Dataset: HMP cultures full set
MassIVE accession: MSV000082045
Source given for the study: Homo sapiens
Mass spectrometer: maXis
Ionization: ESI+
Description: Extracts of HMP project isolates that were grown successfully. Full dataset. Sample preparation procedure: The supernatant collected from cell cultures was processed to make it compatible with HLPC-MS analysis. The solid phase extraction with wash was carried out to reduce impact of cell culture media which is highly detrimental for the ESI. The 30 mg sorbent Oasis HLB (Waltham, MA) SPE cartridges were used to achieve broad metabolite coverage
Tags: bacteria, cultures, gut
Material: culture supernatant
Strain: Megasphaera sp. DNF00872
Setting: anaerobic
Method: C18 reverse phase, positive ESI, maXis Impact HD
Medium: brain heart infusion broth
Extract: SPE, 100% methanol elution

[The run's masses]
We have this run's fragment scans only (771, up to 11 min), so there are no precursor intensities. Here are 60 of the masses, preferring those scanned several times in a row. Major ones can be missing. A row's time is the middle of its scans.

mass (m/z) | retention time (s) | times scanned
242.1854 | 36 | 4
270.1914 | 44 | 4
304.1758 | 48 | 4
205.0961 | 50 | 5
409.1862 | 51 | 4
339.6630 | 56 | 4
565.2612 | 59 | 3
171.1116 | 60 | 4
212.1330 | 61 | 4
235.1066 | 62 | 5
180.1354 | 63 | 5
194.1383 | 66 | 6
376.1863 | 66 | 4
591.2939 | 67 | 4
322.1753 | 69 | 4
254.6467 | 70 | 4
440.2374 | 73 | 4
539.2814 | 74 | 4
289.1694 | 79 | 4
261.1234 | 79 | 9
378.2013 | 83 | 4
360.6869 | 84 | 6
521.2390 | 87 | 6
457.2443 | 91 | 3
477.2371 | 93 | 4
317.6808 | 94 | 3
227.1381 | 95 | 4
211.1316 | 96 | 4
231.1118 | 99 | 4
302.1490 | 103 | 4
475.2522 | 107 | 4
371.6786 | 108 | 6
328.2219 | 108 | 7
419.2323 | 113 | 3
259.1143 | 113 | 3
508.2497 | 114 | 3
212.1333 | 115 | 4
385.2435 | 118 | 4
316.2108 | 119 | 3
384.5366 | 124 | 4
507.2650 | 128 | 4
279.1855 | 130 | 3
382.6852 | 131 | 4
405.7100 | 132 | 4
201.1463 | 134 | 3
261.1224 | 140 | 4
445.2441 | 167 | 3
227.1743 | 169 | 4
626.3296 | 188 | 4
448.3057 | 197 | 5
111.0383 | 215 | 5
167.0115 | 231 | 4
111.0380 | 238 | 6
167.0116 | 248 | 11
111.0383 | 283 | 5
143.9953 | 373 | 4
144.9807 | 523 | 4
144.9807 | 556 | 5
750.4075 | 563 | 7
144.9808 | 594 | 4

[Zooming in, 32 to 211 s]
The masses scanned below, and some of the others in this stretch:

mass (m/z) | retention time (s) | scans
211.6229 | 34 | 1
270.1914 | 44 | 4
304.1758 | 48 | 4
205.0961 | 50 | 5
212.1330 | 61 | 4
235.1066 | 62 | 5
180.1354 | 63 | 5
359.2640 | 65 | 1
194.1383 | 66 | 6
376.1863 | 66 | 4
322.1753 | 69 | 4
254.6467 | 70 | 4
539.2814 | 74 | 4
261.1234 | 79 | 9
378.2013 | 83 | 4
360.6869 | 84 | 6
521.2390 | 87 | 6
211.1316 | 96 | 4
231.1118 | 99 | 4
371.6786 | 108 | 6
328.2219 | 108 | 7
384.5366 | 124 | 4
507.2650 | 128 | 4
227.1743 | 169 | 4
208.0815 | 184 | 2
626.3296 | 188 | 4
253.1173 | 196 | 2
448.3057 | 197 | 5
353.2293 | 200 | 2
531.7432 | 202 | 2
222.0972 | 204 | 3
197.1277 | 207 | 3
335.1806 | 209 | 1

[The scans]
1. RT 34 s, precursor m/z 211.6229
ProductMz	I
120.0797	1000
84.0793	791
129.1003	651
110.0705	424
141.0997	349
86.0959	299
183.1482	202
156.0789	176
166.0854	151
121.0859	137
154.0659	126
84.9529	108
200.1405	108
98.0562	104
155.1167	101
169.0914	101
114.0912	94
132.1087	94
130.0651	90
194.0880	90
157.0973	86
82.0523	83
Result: No confident match or formula.

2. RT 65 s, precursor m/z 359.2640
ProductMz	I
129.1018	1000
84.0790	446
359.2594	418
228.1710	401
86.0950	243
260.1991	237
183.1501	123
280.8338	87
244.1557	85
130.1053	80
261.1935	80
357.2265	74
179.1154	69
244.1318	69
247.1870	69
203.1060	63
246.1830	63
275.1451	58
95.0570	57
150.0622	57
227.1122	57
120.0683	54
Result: C17H35N4O4+; most likely C17H34N4O4 as [M+H]+. No structure assigned.
Assigned peaks:
  84.0790 = C5H10N+
  86.0950 = C5H12N+
  129.1018 = C6H13N2O+
  179.1154 = C10H15N2O+
  246.1830 = C16H24NO+
  260.1991 = C15H24N4+•
  261.1935 = C16H25N2O+
  359.2594 = precursor
Ranked candidates for C17H34N4O4 [M+H]+:
  Lys-Val-Leu, CC(C)CC(NC(=O)C(NC(=O)C(N)CCCCN)C(C)C)C(=O)O: 0.11
  Val-Lys-Ile, CCC(C)C(NC(=O)C(CCCCN)NC(=O)C(N)C(C)C)C(=O)O: 0.07
  Lys-Val-Ile, CCC(C)C(NC(=O)C(NC(=O)C(N)CCCCN)C(C)C)C(=O)O: 0.07
  Lys-Ile-Val, CCC(C)C(NC(=O)C(N)CCCCN)C(=O)NC(C(=O)O)C(C)C: 0.06
  other: 0.69

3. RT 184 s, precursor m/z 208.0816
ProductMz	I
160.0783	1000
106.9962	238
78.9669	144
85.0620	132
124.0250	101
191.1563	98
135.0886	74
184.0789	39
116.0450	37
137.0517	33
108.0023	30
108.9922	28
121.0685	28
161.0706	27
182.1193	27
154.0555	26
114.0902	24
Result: Best ion formula, uncertain: C8H18NOS2+. The call may need more than this one scan.
Assigned peaks:
  78.9669 = CH3S2+ (loss of C7H15NO)
  124.0250 = C3H10NS2+ (loss of C5H8O)
  160.0783 = C7H14NOS+ (loss of CH4S)

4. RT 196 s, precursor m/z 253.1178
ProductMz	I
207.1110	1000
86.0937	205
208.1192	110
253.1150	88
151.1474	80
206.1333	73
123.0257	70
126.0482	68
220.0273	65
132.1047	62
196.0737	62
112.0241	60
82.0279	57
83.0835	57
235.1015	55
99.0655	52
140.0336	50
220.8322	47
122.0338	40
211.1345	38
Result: C12H17N2O4+; most likely C12H16N2O4 as [M+H]+. No structure assigned. Class: Carboxylic acids and derivatives.
Assigned peaks:
  82.0279 = C4H4NO+ (loss of C8H13NO3)
  140.0336 = C6H6NO3+ (loss of C6H11NO)
  207.1110 = C11H15N2O2+ (loss of CH2O2)
  208.1192 = C11H16N2O2+•
  253.1150 = precursor

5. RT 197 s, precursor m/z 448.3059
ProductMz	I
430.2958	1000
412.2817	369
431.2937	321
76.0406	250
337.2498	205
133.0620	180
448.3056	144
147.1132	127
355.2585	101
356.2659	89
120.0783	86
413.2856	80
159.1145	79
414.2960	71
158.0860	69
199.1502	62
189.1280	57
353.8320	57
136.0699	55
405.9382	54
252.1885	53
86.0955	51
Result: Ion formula C26H42NO5+; adduct and structure open. This scan alone may not settle the call.

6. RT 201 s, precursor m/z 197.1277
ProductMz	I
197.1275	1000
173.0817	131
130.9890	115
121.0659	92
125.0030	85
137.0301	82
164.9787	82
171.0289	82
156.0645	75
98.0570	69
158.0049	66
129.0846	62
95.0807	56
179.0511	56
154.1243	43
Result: Best ion formula, uncertain: C10H17N2O2+. This scan alone may not settle the call.

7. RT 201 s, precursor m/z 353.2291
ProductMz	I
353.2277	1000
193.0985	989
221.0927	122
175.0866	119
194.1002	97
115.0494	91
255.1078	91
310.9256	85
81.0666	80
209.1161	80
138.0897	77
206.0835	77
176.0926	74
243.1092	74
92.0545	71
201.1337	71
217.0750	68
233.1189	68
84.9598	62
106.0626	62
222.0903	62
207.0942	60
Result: Tentative formulas, best first: C15H33N2O7+, score 0.47.

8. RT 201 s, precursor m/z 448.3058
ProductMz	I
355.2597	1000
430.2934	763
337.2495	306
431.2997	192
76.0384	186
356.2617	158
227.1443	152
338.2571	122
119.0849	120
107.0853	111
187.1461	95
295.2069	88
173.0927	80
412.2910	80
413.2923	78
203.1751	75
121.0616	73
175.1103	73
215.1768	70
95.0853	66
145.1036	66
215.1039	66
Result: C26H42NO5+; most likely C26H41NO5 as [M+H]+. No structure assigned.
Assigned peaks:
  76.0384 = C2H6NO2+
  95.0853 = C7H11+
  107.0853 = C8H11+
  119.0849 = C9H11+
  175.1103 = C12H15O+
  187.1461 = C14H19+
  215.1039 = C14H15O2+
  215.1768 = C16H23+
  337.2495 = C24H33O+
  338.2571 = C24H34O+•
  355.2597 = C24H35O2+ (loss of C2H7NO3)
  430.2934 = C26H40NO4+ (loss of H2O)
Ranked candidates for C26H41NO5 [M+H]+:
  7-oxo-glycolithocholate, CC(CCC(=O)NCC(=O)O)C1CCC2C3C(=O)CC4CC(O)CCC4(C)C3CCC12C: 0.13
  CC(CCC(=O)NCC(=O)O)C1CCC2C3CC(=O)C4CC(O)CCC4(C)C3CCC12C (in silico): 0.04
  other: 0.83

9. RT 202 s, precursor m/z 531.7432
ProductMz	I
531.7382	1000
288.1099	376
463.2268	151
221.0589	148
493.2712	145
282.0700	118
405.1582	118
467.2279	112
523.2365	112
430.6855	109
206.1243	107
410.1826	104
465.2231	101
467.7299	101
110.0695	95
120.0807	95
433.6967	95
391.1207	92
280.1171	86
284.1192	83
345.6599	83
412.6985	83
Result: Unassigned.

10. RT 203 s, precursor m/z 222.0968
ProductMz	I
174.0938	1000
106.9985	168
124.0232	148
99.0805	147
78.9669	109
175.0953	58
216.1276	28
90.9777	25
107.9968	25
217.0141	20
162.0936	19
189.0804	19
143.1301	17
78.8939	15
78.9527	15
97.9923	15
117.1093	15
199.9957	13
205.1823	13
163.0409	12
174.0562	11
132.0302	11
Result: C9H20NOS2+; most likely C9H19NOS2 as [M+H]+. No structure assigned.
Assigned peaks:
  78.9669 = CH3S2+ (loss of C8H17NO)
  99.0805 = C6H11O+ (loss of C3H9NS2)
  106.9985 = C3H7S2+ (loss of C6H13NO)
  124.0232 = C3H10NS2+ (loss of C6H10O)
  174.0938 = C8H16NOS+ (loss of CH4S)

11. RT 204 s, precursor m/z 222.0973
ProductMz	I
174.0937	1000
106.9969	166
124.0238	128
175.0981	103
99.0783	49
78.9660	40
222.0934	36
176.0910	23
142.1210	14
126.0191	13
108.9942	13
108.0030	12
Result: C9H20NOS2+; most likely C9H19NOS2 as [M+H]+. No structure assigned.
Assigned peaks:
  78.9660 = CH3S2+ (loss of C8H17NO)
  106.9969 = C3H7S2+ (loss of C6H13NO)
  124.0238 = C3H10NS2+ (loss of C6H10O)
  174.0937 = C8H16NOS+ (loss of CH4S)

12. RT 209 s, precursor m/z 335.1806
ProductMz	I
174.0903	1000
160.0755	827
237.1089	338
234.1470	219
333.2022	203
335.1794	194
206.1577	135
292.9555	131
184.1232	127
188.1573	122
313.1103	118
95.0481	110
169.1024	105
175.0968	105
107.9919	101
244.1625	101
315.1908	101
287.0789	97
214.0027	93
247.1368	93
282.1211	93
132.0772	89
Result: C15H31N2O2S2+; most likely C15H30N2O2S2 as [M+H]+. No structure assigned. This scan alone may not settle the call.
Assigned peaks:
  95.0481 = C6H7O+
  107.9919 = C2H6NS2+
  160.0755 = C10H10NO+
  169.1024 = C10H17S+ (loss of C5H14N2O2S)
  174.0903 = C11H12NO+
  175.0968 = C11H13NO+•
  184.1232 = C14H16+•
  237.1089 = C9H21N2OS2+ (loss of C6H10O)
  335.1794 = precursor

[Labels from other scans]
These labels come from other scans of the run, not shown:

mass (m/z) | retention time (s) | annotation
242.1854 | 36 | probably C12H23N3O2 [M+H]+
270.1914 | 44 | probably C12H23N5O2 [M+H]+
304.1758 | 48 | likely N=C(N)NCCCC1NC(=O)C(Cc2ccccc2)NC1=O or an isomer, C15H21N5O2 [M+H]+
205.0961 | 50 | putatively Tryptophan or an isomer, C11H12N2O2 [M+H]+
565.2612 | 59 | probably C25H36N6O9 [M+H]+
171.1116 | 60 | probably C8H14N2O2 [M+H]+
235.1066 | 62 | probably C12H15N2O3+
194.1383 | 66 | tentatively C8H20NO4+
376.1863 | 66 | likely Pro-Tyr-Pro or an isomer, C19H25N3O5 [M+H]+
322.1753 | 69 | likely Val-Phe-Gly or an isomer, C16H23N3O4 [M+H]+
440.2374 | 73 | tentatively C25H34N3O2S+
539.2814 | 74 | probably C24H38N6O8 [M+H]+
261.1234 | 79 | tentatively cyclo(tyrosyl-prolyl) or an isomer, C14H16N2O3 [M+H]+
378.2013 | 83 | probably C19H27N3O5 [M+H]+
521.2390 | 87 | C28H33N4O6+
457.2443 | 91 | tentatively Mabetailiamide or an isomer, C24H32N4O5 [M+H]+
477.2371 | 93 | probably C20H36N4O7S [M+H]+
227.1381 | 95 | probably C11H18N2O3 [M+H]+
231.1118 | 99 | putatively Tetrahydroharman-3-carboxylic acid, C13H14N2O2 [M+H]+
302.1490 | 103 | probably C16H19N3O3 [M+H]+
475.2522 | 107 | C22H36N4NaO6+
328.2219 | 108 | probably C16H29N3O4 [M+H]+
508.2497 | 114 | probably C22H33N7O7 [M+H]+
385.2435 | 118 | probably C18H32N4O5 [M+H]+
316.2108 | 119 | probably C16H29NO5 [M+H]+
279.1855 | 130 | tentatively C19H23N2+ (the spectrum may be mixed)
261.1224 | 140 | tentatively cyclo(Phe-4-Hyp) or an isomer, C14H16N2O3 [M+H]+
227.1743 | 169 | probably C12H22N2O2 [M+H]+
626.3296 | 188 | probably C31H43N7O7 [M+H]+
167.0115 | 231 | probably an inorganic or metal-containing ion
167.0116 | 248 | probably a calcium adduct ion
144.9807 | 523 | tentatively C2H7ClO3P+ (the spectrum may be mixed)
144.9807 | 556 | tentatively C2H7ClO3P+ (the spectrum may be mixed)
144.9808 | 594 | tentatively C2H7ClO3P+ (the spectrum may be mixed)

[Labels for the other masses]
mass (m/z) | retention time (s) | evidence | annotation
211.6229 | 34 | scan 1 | unassigned
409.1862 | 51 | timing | probably [2M+H]+ of the molecule that gives 205.0961 (putatively Tryptophan or an isomer)
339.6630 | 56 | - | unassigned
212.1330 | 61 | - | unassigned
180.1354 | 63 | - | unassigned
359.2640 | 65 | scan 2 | probably C17H34N4O4 [M+H]+
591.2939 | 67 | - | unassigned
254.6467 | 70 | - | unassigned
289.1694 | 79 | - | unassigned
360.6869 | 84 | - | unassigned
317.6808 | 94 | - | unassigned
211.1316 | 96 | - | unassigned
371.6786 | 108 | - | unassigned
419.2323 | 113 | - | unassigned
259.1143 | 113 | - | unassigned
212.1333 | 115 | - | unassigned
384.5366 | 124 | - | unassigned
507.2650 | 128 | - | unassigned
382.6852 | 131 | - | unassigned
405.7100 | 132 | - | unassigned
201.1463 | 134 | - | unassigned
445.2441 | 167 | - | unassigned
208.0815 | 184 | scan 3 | tentatively C8H18NOS2+
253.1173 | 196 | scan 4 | probably C12H16N2O4 [M+H]+
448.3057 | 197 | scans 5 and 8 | probably C26H41NO5 [M+H]+
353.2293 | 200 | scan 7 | unassigned
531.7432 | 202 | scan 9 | unassigned
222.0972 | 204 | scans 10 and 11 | probably C9H19NOS2 [M+H]+
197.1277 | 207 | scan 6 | tentatively C10H17N2O2+
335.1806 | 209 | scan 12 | probably C15H30N2O2S2 [M+H]+
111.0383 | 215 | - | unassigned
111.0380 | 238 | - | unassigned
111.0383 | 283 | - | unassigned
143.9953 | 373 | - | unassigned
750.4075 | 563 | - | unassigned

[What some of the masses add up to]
- At 50 s, 2 masses probably come from one molecule, putatively Tryptophan or an isomer (C11H12N2O2): 205.0961 [M+H]+ and 409.1862 [2M+H]+.